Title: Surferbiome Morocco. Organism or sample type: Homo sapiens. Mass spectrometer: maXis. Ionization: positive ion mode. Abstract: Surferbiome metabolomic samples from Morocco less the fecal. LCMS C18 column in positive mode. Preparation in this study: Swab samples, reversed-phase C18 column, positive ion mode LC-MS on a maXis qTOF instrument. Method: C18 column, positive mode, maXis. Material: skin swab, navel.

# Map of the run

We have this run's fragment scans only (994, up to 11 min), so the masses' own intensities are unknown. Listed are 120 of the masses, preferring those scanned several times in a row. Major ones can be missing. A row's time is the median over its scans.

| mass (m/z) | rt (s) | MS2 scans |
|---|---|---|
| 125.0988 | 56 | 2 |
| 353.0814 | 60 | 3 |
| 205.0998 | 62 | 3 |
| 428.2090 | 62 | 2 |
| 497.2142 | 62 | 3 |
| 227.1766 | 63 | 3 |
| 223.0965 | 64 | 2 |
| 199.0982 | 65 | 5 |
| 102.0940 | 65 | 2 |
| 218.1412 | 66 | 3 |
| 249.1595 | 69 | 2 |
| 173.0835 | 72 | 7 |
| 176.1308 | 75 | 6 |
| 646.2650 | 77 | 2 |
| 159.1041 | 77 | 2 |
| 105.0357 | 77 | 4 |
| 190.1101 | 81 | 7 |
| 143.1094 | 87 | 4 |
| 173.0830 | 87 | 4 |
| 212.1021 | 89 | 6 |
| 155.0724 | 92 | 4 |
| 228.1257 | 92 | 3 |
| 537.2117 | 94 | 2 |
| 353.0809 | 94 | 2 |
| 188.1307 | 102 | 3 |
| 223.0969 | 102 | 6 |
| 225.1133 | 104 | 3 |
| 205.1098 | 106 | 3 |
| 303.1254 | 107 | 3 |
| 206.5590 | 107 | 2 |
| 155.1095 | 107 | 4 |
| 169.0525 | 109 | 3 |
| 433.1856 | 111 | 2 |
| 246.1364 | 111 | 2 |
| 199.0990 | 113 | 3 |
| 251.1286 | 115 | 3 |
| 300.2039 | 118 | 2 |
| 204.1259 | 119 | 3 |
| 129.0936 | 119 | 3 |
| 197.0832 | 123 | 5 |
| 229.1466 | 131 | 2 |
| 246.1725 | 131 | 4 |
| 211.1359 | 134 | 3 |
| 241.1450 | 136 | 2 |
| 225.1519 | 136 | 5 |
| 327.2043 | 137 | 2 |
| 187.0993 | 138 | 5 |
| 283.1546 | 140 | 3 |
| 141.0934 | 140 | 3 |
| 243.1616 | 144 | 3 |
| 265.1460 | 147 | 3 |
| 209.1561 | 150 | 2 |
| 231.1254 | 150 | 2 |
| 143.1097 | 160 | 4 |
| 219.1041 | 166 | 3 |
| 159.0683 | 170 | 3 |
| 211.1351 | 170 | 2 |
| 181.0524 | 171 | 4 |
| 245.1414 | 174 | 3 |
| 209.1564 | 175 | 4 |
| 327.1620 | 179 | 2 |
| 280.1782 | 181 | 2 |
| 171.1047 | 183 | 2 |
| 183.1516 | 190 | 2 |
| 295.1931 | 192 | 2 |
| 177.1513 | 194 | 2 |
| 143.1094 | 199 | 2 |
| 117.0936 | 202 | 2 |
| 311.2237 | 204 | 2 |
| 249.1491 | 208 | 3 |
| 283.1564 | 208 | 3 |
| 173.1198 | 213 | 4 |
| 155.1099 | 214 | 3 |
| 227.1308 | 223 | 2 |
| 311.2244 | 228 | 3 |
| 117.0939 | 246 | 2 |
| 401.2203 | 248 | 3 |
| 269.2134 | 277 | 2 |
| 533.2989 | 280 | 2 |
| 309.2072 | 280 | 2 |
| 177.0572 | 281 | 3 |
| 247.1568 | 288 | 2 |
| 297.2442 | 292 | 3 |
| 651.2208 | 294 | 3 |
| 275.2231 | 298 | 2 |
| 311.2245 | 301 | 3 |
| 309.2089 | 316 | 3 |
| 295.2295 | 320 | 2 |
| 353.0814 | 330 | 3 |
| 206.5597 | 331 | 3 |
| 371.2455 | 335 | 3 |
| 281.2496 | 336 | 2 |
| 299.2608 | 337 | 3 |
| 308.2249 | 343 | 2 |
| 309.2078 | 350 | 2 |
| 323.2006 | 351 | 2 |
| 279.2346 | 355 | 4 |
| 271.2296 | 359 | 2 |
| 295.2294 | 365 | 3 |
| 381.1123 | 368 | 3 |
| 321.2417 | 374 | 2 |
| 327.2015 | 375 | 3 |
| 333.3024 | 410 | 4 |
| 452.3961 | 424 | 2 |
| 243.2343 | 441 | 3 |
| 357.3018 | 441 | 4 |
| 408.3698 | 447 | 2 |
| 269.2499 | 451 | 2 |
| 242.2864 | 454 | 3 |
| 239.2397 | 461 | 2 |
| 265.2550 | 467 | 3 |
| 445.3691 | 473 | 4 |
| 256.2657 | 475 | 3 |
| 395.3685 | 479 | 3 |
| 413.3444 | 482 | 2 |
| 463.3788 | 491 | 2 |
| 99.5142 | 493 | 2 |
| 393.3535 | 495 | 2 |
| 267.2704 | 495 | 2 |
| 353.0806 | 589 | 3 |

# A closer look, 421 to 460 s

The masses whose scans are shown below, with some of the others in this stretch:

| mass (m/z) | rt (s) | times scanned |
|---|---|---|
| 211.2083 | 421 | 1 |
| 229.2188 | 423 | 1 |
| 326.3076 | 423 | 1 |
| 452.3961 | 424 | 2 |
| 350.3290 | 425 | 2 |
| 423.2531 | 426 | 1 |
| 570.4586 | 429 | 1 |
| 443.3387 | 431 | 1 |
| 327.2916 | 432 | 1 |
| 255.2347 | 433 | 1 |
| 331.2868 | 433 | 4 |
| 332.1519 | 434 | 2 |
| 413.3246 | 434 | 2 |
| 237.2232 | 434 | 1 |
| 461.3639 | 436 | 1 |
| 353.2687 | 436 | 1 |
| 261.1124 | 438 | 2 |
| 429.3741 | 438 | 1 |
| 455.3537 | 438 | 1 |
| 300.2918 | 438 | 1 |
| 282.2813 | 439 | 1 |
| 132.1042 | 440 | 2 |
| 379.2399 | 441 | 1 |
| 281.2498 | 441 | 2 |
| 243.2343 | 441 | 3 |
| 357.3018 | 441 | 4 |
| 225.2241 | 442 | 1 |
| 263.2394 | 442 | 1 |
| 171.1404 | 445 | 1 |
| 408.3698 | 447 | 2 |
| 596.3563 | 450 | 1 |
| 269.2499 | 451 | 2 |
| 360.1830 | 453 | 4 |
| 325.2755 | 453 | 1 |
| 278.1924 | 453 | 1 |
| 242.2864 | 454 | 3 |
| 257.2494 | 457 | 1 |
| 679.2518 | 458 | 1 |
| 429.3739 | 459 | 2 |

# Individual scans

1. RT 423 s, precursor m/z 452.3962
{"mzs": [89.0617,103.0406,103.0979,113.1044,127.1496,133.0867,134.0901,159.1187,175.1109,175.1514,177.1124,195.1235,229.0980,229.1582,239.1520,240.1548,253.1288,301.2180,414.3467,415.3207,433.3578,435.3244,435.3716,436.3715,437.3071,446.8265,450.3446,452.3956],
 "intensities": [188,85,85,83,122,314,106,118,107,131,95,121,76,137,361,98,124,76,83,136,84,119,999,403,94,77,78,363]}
Tentative composition C24H54NO6+.
Assigned peaks:
103.0406 C4H7O3+
127.1496 C9H19+
159.1187 C12H15+
175.1514 C13H19+
195.1235 C8H19O5+
239.1520 C10H23O6+
435.3716 C24H51O6+ loss of NH3
436.3715 C23H50NO6+ loss of CH4
452.3956 C24H54NO6+ precursor

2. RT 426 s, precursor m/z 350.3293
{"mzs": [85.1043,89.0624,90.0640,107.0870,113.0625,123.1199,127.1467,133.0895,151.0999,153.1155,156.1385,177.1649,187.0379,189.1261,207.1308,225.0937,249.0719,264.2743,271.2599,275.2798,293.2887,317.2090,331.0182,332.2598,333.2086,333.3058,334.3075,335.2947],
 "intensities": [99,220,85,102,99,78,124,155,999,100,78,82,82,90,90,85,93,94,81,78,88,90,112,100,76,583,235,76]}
Tentative composition C19H44NO4+.

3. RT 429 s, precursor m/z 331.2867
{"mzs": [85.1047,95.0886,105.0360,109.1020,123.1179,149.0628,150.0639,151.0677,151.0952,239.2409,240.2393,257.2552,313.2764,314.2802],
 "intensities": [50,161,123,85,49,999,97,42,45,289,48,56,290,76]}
Tentative composition C19H39O4+. A better scan would help confirm this. Much of the strong signal is not assigned to this ion.

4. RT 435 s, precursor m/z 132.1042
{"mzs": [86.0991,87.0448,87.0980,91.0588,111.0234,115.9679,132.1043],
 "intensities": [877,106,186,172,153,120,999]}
The ion is C6H14NO2+. A better scan would help confirm this.

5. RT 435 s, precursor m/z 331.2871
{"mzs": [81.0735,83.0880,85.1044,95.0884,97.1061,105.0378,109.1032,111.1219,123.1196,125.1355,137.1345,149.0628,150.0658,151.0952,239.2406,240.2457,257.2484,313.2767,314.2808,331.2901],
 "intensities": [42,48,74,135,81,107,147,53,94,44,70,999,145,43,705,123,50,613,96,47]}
Tentative composition C19H39O4+. A better scan would help confirm this.

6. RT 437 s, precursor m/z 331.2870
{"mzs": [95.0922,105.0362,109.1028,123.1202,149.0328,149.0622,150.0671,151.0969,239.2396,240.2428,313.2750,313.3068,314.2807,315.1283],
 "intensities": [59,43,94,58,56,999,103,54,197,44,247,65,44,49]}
The ion is C19H39O4+. Much of the strong signal is not assigned to this ion.

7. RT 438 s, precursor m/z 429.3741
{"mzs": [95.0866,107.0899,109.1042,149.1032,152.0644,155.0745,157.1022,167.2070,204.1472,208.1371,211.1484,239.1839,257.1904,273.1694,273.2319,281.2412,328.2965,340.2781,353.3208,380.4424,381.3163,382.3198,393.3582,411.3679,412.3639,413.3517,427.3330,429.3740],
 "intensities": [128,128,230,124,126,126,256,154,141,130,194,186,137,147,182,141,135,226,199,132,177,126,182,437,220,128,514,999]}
Tentative composition C29H49O2+.

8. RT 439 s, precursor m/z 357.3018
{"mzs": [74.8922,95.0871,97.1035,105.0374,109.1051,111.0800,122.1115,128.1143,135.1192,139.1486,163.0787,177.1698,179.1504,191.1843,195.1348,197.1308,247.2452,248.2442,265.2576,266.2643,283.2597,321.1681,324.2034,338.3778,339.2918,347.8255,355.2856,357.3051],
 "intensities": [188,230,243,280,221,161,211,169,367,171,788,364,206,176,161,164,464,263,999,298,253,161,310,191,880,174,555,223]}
The ion is C21H41O4+. Much of the strong signal is not assigned to this ion.

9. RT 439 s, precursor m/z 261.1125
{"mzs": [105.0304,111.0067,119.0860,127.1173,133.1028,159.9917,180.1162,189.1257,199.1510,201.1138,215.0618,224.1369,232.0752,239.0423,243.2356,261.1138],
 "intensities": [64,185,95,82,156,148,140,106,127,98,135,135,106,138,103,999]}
The ion is C13H18NaO4+. Another ion of the same compound would help confirm this.

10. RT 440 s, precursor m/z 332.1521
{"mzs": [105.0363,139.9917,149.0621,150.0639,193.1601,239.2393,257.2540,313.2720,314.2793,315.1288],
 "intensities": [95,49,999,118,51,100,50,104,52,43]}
[M+NH4]+ of C18H18O5; best candidate, uncertain: Diethylene glycol dibenzoate, O=C(OCCOCCOC(=O)c1ccccc1)c1ccccc1.
Chance of each structure for C18H18O5 [M+NH4]+:
Diethylene glycol dibenzoate, O=C(OCCOCCOC(=O)c1ccccc1)c1ccccc1, p=0.66
something else, p=0.34
Assigned peaks:
149.0621 C9H9O2+ loss of C9H13NO3
315.1288 C18H19O5+ loss of NH3

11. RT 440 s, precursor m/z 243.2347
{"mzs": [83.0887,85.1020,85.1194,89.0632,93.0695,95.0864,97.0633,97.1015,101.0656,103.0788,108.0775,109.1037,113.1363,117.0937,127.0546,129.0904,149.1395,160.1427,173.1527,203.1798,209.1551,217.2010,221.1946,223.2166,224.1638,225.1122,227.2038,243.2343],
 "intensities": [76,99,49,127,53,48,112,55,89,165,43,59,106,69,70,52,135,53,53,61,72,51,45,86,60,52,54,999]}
Tentative composition C15H31O2+.

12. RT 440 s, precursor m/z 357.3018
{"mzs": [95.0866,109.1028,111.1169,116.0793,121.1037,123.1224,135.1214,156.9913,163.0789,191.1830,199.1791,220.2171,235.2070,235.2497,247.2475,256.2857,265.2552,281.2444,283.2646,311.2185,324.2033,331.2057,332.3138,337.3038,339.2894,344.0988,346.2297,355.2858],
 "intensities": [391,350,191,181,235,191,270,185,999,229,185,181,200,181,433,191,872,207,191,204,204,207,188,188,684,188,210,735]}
Tentative composition C21H41O4+. Much of the strong signal is not assigned to this ion.

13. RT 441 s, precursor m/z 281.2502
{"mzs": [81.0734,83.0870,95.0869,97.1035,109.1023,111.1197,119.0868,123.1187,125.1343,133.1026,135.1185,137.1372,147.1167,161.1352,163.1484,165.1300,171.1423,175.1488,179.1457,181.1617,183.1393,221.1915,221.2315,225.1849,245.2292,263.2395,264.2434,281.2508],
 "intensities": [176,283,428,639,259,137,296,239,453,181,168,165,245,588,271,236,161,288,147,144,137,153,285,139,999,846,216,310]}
C18H33O2+; most likely C18H32O2 as [M+H]+. No structure assigned. Likely class: Fatty Acyls.
Assigned peaks:
83.0870 C6H11+ loss of C12H22O2
95.0869 C7H11+ loss of C11H22O2
97.1035 C7H13+ loss of C11H20O2
109.1023 C8H13+ loss of C10H20O2
119.0868 C9H11+
123.1187 C9H15+ loss of C9H18O2
125.1343 C9H17+ loss of C9H16O2
133.1026 C10H13+
135.1185 C10H15+ loss of C8H18O2
147.1167 C11H15+
163.1484 C12H19+ loss of C6H14O2
165.1300 C11H17O+ loss of C7H16O
179.1457 C12H19O+ loss of C6H14O
181.1617 C12H21O+ loss of C6H12O
183.1393 C11H19O2+ loss of C7H14
221.1915 C15H25O+ loss of C3H8O
225.1849 C14H25O2+ loss of C4H8
245.2292 C18H29+ loss of 2 H2O
263.2395 C18H31O+ loss of H2O
281.2508 C18H33O2+ precursor

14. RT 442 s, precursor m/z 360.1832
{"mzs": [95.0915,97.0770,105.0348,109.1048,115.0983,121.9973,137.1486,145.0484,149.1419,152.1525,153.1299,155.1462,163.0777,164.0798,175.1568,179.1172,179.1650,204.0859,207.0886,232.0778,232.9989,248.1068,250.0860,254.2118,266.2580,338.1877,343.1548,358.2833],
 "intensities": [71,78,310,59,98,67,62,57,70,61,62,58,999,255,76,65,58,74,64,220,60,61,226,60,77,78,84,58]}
Tentative composition C20H26NO5+.
Assigned peaks:
105.0348 C7H5O+
153.1299 C10H17O+
163.0777 C10H11O2+ loss of C10H15NO3
343.1548 C20H23O5+ loss of NH3

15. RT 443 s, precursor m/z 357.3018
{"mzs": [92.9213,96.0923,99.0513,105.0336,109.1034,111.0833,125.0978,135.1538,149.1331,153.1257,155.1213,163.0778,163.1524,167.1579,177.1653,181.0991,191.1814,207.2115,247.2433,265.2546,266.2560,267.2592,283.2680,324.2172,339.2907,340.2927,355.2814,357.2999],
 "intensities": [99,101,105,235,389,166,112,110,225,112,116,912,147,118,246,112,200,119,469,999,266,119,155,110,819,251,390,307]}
C21H41O4+; most likely C21H40O4 as [M+H]+. No structure assigned.
Assigned peaks:
105.0336 C7H5O+
109.1034 C8H13+
125.0978 C8H13O+
149.1331 C11H17+
177.1653 C13H21+
191.1814 C14H23+
207.2115 C15H27+ loss of C6H14O4
247.2433 C18H31+
265.2546 C18H33O+ loss of C3H8O3
283.2680 C18H35O2+ loss of C3H6O2
339.2907 C21H39O3+ loss of H2O
357.2999 C21H41O4+ precursor

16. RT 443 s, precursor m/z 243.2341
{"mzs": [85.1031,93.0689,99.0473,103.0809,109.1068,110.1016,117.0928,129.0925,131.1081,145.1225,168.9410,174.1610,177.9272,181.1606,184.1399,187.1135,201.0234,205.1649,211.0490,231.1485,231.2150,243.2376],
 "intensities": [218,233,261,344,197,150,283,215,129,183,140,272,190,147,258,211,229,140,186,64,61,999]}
Low-mass fragments fit 85.1031 C6H13+.

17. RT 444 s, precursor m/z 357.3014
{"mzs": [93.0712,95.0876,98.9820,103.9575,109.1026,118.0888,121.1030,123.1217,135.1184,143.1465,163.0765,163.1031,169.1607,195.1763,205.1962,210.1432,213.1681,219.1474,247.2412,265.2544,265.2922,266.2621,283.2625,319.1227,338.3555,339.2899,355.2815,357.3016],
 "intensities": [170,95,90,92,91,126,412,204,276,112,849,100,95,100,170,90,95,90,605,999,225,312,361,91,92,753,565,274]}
The ion is C21H41O4+.
Assigned peaks:
93.0712 C7H9+
95.0876 C7H11+
109.1026 C8H13+
121.1030 C9H13+
135.1184 C10H15+
169.1607 C11H21O+ loss of C10H20O3
195.1763 C13H23O+ loss of C8H18O3
265.2544 C18H33O+ loss of C3H8O3
265.2922 C19H37+ loss of C2H4O4
339.2899 C21H39O3+ loss of H2O
357.3016 C21H41O4+ precursor

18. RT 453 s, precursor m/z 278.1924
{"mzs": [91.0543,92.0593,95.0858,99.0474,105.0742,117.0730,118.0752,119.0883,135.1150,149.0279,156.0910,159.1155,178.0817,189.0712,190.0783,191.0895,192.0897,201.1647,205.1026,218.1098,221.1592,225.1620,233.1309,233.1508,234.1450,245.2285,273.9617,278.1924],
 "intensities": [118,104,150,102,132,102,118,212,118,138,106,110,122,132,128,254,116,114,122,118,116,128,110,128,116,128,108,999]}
Tentative composition C20H24N+.

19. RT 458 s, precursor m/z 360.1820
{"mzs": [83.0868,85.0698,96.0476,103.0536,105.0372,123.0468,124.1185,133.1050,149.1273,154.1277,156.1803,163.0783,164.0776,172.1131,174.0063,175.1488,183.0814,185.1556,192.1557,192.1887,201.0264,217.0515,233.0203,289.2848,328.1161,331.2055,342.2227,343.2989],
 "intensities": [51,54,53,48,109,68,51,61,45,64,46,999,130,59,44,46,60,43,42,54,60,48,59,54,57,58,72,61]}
Tentative composition C20H26NO5+.
Assigned peaks:
83.0868 C6H11+
103.0536 C8H7+
123.0468 C7H7O2+
163.0783 C10H11O2+ loss of C10H15NO3
172.1131 C12H14N+ loss of C8H12O5
175.1488 C13H19+ loss of C7H7NO5
183.0814 C13H11O+ loss of C7H15NO4
185.1556 C11H21O2+ loss of C9H5NO3
217.0515 C12H9O4+ loss of C8H17NO

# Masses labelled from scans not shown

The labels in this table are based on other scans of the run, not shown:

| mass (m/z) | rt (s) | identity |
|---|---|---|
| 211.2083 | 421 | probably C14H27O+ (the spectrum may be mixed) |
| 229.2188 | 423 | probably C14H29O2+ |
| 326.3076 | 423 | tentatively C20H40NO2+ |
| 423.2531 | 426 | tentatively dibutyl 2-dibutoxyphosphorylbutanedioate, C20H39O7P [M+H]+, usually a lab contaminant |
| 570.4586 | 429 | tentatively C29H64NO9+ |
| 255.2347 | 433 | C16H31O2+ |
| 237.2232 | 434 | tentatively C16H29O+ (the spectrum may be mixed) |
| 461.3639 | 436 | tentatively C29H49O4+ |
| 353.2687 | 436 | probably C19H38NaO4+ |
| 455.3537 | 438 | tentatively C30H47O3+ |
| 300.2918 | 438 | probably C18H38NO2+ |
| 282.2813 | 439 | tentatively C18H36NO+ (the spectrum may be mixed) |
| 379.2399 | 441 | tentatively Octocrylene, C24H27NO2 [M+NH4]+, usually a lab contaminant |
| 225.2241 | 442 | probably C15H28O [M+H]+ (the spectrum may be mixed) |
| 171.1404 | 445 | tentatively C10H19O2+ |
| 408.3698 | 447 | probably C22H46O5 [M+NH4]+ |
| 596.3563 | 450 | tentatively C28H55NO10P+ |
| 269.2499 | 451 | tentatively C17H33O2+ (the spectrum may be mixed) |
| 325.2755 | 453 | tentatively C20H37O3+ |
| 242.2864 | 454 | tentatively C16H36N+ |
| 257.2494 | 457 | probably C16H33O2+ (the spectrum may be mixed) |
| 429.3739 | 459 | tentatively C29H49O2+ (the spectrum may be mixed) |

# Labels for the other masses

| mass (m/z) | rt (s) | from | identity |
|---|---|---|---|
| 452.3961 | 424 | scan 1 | tentatively C24H54NO6+ |
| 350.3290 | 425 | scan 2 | tentatively C19H44NO4+ |
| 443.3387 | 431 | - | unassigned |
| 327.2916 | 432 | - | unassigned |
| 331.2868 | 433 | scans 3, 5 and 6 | tentatively C19H39O4+ (the spectrum may be mixed) |
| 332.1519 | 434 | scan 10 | tentatively Diethylene glycol dibenzoate, C18H18O5 [M+NH4]+, usually a lab contaminant |
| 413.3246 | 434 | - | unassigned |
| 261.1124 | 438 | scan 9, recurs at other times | probably C13H18NaO4+ (perhaps background, or a peak's tail) |
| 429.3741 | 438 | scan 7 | tentatively C29H49O2+ |
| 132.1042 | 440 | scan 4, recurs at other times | probably C6H14NO2+ (perhaps background, or a peak's tail) |
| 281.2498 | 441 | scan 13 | probably C18H32O2 [M+H]+ |
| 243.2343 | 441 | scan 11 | tentatively C15H31O2+ |
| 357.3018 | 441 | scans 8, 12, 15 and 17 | probably C21H40O4 [M+H]+ |
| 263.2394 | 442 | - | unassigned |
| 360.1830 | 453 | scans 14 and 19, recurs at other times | tentatively C20H26NO5+ (perhaps background, or a peak's tail) |
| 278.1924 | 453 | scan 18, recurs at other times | tentatively C20H24N+ (perhaps background, or a peak's tail) |
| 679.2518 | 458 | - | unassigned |